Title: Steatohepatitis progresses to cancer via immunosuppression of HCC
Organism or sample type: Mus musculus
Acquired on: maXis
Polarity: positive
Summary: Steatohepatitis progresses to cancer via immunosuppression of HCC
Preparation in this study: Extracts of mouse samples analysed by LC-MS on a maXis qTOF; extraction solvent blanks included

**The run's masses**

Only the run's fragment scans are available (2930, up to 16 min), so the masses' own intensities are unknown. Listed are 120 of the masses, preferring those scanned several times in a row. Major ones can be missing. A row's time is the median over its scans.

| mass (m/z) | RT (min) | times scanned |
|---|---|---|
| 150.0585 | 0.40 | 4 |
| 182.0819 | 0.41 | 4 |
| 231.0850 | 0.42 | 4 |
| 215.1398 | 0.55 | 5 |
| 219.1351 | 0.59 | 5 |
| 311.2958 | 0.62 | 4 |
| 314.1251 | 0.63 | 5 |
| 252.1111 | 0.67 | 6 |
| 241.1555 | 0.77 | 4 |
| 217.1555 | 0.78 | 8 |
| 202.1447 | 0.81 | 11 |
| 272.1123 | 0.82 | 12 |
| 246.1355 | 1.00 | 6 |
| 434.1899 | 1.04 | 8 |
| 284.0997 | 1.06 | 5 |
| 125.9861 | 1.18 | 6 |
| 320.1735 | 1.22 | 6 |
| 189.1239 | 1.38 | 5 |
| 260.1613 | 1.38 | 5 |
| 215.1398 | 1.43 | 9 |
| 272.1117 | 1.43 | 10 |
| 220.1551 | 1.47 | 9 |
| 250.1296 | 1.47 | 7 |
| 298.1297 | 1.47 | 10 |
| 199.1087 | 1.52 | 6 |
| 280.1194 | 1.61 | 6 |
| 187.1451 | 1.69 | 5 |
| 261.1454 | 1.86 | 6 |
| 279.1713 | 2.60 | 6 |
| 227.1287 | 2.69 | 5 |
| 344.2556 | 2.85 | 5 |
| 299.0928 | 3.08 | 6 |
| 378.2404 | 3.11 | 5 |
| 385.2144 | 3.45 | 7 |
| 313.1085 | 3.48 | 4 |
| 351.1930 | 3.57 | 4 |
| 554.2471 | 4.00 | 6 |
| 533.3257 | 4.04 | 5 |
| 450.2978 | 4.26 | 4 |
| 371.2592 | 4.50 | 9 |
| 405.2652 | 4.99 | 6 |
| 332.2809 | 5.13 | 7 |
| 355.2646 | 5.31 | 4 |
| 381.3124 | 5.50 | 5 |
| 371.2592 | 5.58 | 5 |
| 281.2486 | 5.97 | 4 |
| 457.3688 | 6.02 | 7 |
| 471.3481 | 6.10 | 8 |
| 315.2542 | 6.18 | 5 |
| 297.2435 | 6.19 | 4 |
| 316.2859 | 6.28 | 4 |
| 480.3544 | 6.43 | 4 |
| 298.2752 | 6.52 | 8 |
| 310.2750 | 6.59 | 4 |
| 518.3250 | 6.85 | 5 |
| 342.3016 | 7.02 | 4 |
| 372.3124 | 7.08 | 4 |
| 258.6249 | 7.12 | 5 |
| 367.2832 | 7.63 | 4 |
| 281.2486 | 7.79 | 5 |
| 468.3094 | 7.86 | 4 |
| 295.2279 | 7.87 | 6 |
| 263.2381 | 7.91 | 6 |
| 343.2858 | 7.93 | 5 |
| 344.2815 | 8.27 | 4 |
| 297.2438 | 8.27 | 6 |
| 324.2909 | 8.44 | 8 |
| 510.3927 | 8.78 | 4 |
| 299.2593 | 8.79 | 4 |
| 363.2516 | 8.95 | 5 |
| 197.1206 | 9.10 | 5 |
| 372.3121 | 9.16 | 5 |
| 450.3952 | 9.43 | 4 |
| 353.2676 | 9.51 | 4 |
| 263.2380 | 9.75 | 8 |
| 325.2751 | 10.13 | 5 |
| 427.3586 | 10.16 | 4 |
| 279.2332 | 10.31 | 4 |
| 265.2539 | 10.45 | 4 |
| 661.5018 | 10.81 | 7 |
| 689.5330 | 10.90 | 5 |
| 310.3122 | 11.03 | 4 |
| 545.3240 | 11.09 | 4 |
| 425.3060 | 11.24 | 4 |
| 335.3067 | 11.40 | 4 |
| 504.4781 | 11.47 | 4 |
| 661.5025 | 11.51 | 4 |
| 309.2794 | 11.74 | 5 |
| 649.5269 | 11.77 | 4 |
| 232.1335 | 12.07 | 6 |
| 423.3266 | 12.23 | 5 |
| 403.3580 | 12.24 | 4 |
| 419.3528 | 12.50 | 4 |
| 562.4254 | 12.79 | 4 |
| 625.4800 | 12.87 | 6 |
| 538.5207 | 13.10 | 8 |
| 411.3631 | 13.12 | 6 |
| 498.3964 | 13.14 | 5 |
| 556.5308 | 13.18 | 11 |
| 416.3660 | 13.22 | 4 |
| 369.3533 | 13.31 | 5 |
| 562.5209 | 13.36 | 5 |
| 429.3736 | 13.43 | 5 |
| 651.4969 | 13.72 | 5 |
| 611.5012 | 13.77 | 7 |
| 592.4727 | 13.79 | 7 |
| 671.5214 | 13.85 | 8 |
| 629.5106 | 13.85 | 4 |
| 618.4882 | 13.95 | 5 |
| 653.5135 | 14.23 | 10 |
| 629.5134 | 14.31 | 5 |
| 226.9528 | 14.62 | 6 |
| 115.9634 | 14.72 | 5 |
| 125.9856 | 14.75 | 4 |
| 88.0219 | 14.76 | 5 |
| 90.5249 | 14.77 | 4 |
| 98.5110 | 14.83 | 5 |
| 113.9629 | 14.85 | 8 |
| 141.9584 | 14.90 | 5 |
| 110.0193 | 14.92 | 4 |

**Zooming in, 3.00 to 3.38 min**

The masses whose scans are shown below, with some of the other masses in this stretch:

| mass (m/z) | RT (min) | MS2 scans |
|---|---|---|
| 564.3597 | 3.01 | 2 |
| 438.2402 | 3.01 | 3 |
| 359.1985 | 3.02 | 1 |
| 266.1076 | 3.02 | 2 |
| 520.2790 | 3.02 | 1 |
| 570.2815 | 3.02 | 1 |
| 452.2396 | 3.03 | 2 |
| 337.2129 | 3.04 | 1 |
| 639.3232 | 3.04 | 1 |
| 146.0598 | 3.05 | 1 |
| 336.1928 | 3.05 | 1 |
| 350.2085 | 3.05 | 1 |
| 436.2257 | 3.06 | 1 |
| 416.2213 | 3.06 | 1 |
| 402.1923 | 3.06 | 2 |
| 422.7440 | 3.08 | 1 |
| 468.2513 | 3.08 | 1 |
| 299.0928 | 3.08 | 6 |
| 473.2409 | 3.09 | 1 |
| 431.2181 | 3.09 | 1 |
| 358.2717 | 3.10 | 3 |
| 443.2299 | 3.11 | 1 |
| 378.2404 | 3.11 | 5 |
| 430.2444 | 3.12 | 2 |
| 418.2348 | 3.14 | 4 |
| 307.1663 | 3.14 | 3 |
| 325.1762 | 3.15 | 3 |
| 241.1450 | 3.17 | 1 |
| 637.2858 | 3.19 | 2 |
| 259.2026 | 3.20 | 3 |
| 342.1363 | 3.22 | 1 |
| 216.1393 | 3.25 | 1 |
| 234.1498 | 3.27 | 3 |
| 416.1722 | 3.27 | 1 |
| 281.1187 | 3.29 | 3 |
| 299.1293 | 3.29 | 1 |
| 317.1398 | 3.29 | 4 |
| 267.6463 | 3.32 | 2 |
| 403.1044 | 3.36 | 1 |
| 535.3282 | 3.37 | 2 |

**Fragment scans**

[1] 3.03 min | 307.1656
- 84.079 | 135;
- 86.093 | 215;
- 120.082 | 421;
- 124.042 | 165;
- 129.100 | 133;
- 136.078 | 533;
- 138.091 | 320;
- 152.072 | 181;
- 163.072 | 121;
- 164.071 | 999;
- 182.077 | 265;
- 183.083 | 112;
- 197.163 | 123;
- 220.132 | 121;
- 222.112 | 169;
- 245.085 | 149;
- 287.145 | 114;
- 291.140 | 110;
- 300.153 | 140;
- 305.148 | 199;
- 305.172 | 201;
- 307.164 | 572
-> Best ion formula, uncertain: C16H23N2O4+. A better scan would help confirm this.

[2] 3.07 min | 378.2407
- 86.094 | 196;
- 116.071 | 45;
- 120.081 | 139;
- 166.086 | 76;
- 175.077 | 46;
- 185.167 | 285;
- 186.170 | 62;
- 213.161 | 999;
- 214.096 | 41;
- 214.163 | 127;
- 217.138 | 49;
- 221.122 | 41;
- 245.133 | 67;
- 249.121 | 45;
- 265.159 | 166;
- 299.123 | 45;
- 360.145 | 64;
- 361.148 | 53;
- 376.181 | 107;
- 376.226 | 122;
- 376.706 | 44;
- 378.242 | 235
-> Best ion formula, uncertain: C20H32N3O4+. A better scan would help confirm this.
Assigned peaks:
- 116.071: C5H10NO2+
- 120.081: C8H10N+
- 166.086: C9H12NO2+
- 213.161: C11H21N2O2+
- 245.133: C19H17+
- 265.159: C19H21O+
- 378.242: C20H32N3O4+ precursor
Structure candidates for C20H31N3O4 [M+H]+, most likely first:
- 0.04 Ile-Val-Phe, CCC(C)C(N)C(=O)NC(C(=O)NC(Cc1ccccc1)C(=O)O)C(C)C
- 0.04 Val-Ile-Phe, CCC(C)C(NC(=O)C(N)C(C)C)C(=O)NC(Cc1ccccc1)C(=O)O
- 0.04 Leu-Val-Phe, CC(C)CC(N)C(=O)NC(C(=O)NC(Cc1ccccc1)C(=O)O)C(C)C
- 0.88 none of these

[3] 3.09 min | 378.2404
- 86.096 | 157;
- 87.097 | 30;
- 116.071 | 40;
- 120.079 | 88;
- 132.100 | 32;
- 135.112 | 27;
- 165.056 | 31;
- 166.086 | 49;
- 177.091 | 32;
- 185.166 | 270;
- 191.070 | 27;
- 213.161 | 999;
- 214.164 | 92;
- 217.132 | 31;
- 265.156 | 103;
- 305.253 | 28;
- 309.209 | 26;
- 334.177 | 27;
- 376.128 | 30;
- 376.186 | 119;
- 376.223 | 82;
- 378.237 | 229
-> Ion C20H32N3O4+, likely [M+H]+ of C20H31N3O4; structure open. Class: Polypeptides.
Assigned peaks:
- 86.096: C5H12N+
- 116.071: C5H10NO2+
- 166.086: C9H12NO2+
- 185.166: C10H21N2O+
- 213.161: C11H21N2O2+
- 265.156: C17H19N3+•
- 378.237: C20H32N3O4+ precursor
Structure candidates for C20H31N3O4 [M+H]+, most likely first:
- 0.15 Leu-Val-Phe, CC(C)CC(N)C(=O)NC(C(=O)NC(Cc1ccccc1)C(=O)O)C(C)C
- 0.08 Ile-Val-Phe, CCC(C)C(N)C(=O)NC(C(=O)NC(Cc1ccccc1)C(=O)O)C(C)C
- 0.05 Val-Ile-Phe, CCC(C)C(NC(=O)C(N)C(C)C)C(=O)NC(Cc1ccccc1)C(=O)O
- 0.04 Val-Leu-Phe, CC(C)CC(NC(=O)C(N)C(C)C)C(=O)NC(Cc1ccccc1)C(=O)O
- 0.68 none of these

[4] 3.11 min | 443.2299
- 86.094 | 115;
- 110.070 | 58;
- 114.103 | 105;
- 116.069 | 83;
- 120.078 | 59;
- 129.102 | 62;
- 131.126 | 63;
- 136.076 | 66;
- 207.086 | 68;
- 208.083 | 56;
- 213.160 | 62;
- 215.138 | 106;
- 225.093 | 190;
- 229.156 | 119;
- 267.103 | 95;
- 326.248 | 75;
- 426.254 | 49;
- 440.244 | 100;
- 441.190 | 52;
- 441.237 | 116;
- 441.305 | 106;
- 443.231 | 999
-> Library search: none. No formula scored well. Low-mass fragments fit 136.076 C8H10NO+, 110.070 C5H8N3+.

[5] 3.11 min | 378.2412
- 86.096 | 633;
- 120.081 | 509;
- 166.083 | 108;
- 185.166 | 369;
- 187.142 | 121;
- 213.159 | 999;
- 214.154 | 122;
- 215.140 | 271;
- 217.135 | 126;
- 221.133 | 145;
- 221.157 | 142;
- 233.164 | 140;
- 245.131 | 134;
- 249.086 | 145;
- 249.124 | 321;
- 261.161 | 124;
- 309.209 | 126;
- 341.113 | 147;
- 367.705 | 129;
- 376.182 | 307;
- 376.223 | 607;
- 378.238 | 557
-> Best ion formula, uncertain: C20H32N3O4+. A better scan would help confirm this.
Assigned peaks:
- 86.096: C5H12N+
- 120.081: C8H10N+
- 166.083: C4H12N3O4+
- 213.159: C11H21N2O2+
- 215.140: C13H17N3+•
- 221.133: C17H17+
- 233.164: C14H21N2O+
- 245.131: C19H17+
- 249.086: C12H13N2O4+
- 249.124: C13H17N2O3+
- 261.161: C15H21N2O2+
- 378.238: C20H32N3O4+ precursor

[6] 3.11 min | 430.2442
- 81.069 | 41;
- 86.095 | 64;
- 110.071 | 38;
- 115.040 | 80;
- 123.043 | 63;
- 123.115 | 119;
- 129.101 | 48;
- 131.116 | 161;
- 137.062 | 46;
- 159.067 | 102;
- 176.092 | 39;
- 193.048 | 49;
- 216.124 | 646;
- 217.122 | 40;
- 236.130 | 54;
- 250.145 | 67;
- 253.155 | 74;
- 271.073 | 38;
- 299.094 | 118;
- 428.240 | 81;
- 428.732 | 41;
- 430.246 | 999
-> [M+H]+ of C21H35NO8; best candidate, uncertain: COC(=O)CCC(=O)OCCN1C(C)(C)CC(OC(=O)CCC(=O)OC)CC1(C)C. A better scan would help confirm this.
Assigned peaks:
- 81.069: C6H9+
- 115.040: C5H7O3+
- 176.092: C7H14NO4+
- 216.124: C10H18NO4+
- 217.122: C14H17O2+
- 250.145: C14H20NO3+
- 430.246: C21H36NO8+ precursor
Structure candidates for C21H35NO8 [M+H]+, most likely first:
- 0.62 COC(=O)CCC(=O)OCCN1C(C)(C)CC(OC(=O)CCC(=O)OC)CC1(C)C
- 0.38 none of these

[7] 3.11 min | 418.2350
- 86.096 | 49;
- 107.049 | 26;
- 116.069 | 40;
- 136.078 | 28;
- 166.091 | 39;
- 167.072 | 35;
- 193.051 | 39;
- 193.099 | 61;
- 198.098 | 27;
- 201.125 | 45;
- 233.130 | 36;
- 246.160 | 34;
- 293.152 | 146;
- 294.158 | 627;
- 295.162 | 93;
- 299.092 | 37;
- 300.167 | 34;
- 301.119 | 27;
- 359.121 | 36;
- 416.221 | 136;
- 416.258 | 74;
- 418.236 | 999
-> Ion C23H28N7O+, likely [M+H]+ of C23H27N7O; structure open. A better scan would help confirm this.
Assigned peaks:
- 86.096: C5H12N+
- 107.049: C7H7O+
- 246.160: C14H20N3O+
- 294.158: C16H18N6+•
- 301.119: C17H13N6+
- 418.236: C23H28N7O+ precursor
Structure candidates for C23H27N7O [M+H]+, most likely first:
- 0.15 O=C1NCC2(CCCC2)n2c1cc1cnc(Nc3ccc(N4CCCCC4)cn3)nc12
- 0.85 none of these

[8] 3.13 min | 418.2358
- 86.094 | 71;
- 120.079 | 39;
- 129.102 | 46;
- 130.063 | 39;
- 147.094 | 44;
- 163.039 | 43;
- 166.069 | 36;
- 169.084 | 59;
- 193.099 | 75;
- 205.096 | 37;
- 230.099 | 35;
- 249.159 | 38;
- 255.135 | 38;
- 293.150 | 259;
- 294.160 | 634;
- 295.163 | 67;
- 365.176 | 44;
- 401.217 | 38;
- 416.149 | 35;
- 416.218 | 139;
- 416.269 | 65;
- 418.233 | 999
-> Ion C23H28N7O+, likely [M+H]+ of C23H27N7O; structure open.
Assigned peaks:
- 129.102: C6H13N2O+
- 255.135: C13H15N6+
- 293.150: C16H17N6+
- 294.160: C18H20N3O+
- 418.233: C23H28N7O+ precursor
Structure candidates for C23H27N7O [M+H]+, most likely first:
- 0.21 O=C1NCC2(CCCC2)n2c1cc1cnc(Nc3ccc(N4CCCCC4)cn3)nc12
- 0.79 none of these

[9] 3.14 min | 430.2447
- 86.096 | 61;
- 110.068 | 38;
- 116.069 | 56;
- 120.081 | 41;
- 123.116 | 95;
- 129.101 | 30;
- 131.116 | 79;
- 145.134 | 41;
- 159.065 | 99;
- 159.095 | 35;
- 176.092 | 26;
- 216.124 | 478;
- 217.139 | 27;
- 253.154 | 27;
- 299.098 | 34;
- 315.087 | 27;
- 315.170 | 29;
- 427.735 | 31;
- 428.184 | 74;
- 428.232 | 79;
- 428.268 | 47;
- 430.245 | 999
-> Composition C21H36NO8+; not identified further. A better scan would help confirm this.

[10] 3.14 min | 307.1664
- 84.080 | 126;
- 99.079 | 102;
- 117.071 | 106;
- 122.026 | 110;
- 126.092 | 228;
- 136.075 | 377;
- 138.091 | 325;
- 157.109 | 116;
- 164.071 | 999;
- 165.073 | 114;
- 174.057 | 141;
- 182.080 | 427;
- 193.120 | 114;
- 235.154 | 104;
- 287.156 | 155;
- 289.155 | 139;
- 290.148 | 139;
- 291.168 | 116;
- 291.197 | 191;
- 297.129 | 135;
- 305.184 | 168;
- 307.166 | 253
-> Best ion formula, uncertain: C16H23N2O4+.
Assigned peaks:
- 84.080: C5H10N+
- 126.092: C7H12NO+
- 136.075: C8H10NO+
- 138.091: C8H12NO+
- 164.071: C9H10NO2+
- 182.080: C9H12NO3+
- 289.155: C16H21N2O3+
- 307.166: C16H23N2O4+ precursor

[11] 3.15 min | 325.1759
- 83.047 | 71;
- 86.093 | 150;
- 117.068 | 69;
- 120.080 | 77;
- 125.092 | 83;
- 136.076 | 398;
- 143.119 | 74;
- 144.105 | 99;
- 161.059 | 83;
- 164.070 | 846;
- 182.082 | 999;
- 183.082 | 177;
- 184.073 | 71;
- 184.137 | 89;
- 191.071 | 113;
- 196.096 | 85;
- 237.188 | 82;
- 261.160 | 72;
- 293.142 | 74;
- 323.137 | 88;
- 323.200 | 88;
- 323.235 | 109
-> Best ion formula, uncertain: C16H25N2O5+. A better scan would help confirm this.
Assigned peaks:
- 120.080: C8H10N+
- 136.076: C8H10NO+
- 161.059: C10H9O2+
- 164.070: C9H10NO2+
- 182.082: C9H12NO3+
- 191.071: C11H11O3+
- 196.096: C10H14NO3+
- 261.160: C15H21N2O2+

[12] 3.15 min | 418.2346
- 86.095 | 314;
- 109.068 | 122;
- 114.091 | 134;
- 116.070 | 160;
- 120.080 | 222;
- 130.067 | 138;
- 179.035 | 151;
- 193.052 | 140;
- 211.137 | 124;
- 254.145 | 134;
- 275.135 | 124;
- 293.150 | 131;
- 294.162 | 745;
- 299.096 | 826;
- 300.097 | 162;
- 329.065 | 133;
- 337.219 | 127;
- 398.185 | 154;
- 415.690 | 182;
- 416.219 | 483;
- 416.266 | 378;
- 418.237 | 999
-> Best ion formula, uncertain: C23H28N7O+. A better scan would help confirm this.

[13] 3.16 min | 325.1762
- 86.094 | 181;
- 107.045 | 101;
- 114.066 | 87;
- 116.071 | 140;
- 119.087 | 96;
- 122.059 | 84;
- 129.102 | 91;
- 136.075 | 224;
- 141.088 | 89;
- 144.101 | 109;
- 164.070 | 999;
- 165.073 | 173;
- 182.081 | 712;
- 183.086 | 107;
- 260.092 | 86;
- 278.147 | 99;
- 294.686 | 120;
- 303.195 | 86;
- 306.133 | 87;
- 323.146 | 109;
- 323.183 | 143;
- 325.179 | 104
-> Best ion formula, uncertain: C16H25N2O5+. A better scan would help confirm this.
Assigned peaks:
- 107.045: C2H7N2O3+
- 116.071: C5H10NO2+
- 129.102: C6H13N2O+
- 136.075: C8H10NO+
- 144.101: C7H14NO2+
- 164.070: C9H10NO2+
- 182.081: C9H12NO3+
- 325.179: C16H25N2O5+ precursor

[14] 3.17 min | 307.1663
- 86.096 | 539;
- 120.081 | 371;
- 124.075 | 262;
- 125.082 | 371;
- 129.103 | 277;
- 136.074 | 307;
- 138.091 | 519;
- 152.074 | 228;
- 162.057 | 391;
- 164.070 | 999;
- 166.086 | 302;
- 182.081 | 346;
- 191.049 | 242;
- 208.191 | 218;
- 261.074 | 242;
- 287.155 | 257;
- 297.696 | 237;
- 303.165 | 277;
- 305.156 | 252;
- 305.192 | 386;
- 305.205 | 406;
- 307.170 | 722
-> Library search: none. Ranked ion formulas (unconfirmed): C16H23N2O4+, score 0.16. Low-mass fragments fit 138.091 C8H12NO+, 129.103 C6H13N2O+, 120.081 C8H10N+, 86.096 C5H12N+.

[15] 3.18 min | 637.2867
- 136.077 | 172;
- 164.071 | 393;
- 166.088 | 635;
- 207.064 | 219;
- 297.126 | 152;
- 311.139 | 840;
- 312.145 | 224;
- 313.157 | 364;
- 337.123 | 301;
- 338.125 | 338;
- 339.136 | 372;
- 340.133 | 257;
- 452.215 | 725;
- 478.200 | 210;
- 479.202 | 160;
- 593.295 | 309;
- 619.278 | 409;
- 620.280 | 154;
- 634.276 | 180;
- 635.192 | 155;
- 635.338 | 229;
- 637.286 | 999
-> Ion C33H41N4O9+, likely [M+H]+ of C33H40N4O9; structure open.
Assigned peaks:
- 164.071: C9H10NO2+
- 311.139: C18H19N2O3+
- 313.157: C21H19N3+•
- 338.125: C16H20NO7+
- 452.215: C22H32N2O8+•
- 479.202: C23H31N2O9+
- 593.295: C32H41N4O7+
- 619.278: C33H39N4O8+
- 637.286: C33H41N4O9+ precursor
Structure candidates for C33H40N4O9 [M+H]+, most likely first:
- 0.06 CC1=C(CCC(=O)O)C(=Cc2[nH]c(CC3NC(=O)C(C(O)CO)=C3C)c(C)c2CCC(=O)O)N=C1C=C1NC(=O)C(C)=C1CCO (in silico)
- 0.04 Cc1c(C=O)[nH]c(Cc2[nH]c3c(c2C)C(=O)C(C(=O)O)C3c2[nH]c(CC3NC(=O)C(CO)C3C)c(C)c2CCC(=O)O)c1CCO (in silico)
- 0.90 none of these

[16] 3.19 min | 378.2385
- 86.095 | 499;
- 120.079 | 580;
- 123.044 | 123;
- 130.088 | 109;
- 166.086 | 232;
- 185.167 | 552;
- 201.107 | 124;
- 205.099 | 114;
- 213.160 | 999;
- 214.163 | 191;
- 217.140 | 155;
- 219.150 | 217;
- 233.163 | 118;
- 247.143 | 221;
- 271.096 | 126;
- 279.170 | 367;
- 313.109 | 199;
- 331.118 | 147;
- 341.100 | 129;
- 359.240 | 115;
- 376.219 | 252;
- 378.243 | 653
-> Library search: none. No formula scored well. Low-mass fragments fit 123.044 C7H7O2+.

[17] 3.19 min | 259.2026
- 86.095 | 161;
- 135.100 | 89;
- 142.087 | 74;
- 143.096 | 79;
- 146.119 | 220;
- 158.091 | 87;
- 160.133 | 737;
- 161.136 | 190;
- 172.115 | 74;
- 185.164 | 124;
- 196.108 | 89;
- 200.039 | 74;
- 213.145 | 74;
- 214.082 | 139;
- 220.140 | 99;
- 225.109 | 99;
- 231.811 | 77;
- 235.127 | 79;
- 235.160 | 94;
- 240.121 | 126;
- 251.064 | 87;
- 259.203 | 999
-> Best ion formula, uncertain: C13H27N2O3+.

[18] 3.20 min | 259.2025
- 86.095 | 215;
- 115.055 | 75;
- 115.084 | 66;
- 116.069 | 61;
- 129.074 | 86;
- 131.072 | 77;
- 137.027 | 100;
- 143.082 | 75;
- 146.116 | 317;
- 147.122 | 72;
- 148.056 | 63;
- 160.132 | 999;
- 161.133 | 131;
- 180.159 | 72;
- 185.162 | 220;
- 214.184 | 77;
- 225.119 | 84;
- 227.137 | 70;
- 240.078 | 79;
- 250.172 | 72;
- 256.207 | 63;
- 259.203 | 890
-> Best ion formula, uncertain: C13H27N2O3+. Class: Carboxylic acids and derivatives.
Assigned peaks:
- 86.095: C5H12N+
- 115.055: C9H7+
- 143.082: C6H11N2O2+
- 160.132: C8H18NO2+
- 161.133: C12H17+
- 259.203: C13H27N2O3+ precursor

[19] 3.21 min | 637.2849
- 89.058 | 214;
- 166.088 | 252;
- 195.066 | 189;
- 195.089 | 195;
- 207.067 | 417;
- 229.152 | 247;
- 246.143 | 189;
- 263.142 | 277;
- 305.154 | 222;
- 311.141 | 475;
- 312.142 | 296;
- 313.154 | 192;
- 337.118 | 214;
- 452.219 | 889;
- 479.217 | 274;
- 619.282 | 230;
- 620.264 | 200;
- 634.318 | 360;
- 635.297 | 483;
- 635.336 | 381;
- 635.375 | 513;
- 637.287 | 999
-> Ion C33H41N4O9+, likely [M+H]+ of C33H40N4O9; structure open. A better scan would help confirm this.
Assigned peaks:
- 195.066: C11H7N4+
- 195.089: C10H13NO3+•
- 263.142: C19H19O+
- 305.154: C21H21O2+
- 311.141: C21H17N3+•
- 313.154: C18H21N2O3+
- 337.118: C19H17N2O4+
- 452.219: C25H30N3O5+
- 479.217: C27H31N2O6+
- 637.287: C33H41N4O9+ precursor

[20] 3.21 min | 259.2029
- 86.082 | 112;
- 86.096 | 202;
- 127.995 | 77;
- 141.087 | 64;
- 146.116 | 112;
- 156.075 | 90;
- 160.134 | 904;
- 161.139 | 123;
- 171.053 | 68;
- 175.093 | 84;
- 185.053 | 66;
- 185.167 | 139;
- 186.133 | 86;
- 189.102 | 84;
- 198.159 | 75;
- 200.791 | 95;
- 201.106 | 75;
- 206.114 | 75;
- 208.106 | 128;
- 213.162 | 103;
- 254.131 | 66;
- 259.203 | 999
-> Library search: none. No formula scored well. Low-mass fragments fit 160.134 C8H18NO2+, 86.096 C5H12N+.

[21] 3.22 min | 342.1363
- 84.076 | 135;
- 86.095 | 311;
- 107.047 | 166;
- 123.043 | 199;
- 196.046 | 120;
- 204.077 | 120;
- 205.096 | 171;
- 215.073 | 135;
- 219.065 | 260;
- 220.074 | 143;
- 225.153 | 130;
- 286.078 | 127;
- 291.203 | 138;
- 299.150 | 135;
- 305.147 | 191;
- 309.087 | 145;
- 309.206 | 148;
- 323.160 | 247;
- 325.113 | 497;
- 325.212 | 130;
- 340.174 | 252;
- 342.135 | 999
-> Best ion formula, uncertain: C19H20NO5+. A better scan would help confirm this.

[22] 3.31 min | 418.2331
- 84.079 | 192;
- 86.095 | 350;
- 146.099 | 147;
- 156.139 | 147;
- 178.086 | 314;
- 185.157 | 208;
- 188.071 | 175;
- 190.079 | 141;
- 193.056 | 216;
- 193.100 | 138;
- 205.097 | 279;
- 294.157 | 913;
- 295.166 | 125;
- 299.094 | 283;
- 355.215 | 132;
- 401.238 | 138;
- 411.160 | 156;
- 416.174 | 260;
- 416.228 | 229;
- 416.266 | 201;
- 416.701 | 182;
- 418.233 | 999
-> Best ion formula, uncertain: C20H33N3NaO5+. This ion alone may not settle the call.

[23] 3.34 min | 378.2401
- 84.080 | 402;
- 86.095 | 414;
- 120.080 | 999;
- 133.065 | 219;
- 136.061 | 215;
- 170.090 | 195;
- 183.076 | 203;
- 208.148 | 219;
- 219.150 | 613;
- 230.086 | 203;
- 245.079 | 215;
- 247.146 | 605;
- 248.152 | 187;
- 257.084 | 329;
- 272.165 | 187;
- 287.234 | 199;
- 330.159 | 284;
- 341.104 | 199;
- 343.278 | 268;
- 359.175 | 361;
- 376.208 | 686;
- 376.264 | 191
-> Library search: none. No formula scored well. Low-mass fragments fit 120.080 C8H10N+, 84.080 C5H10N+.

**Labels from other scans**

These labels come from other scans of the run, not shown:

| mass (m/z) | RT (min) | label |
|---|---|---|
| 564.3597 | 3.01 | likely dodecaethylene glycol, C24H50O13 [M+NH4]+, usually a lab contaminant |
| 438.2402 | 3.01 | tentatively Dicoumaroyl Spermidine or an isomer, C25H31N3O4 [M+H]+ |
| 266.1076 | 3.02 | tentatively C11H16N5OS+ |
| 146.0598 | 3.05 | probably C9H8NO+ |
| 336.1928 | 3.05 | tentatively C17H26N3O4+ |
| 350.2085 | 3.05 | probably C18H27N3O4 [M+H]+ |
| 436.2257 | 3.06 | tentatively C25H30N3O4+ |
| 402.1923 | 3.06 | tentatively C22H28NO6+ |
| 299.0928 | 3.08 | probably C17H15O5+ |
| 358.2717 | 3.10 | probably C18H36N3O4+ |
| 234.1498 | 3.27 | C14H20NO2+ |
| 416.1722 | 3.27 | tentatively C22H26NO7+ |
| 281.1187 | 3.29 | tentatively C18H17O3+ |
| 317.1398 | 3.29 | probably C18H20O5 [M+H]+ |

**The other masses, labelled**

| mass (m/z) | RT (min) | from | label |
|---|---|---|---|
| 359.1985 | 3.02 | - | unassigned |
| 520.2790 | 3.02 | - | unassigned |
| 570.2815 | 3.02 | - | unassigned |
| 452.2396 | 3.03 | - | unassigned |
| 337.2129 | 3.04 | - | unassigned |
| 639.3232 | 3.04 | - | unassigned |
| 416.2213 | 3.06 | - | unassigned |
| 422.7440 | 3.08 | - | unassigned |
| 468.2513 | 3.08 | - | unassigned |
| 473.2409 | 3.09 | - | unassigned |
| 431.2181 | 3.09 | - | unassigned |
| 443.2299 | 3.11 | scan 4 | unassigned |
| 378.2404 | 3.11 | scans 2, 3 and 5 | probably C20H31N3O4 [M+H]+ |
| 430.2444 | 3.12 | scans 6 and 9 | tentatively COC(=O)CCC(=O)OCCN1C(C)(C)CC(OC(=O)CCC(=O)OC)CC1(C)C, C21H35NO8 [M+H]+, usually a lab contaminant |
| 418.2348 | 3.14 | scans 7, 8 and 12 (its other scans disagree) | probably C23H27N7O [M+H]+ |
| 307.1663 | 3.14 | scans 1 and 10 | tentatively C16H23N2O4+ |
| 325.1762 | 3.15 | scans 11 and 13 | tentatively C16H25N2O5+ |
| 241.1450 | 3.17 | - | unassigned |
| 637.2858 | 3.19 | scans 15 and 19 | probably C33H40N4O9 [M+H]+ |
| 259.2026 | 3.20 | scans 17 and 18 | tentatively C13H27N2O3+ |
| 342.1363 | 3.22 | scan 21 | tentatively C19H20NO5+ |
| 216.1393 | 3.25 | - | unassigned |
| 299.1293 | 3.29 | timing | probably [M+H-H2O]+ of the molecule that gives 317.1398 (C18H20O5) |
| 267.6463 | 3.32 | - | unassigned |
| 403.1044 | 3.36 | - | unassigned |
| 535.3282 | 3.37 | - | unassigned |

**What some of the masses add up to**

- At 3.29 min, 2 masses probably come from one molecule, C18H20O5: 317.1398 [M+H]+ and 299.1293 [M+H-H2O]+.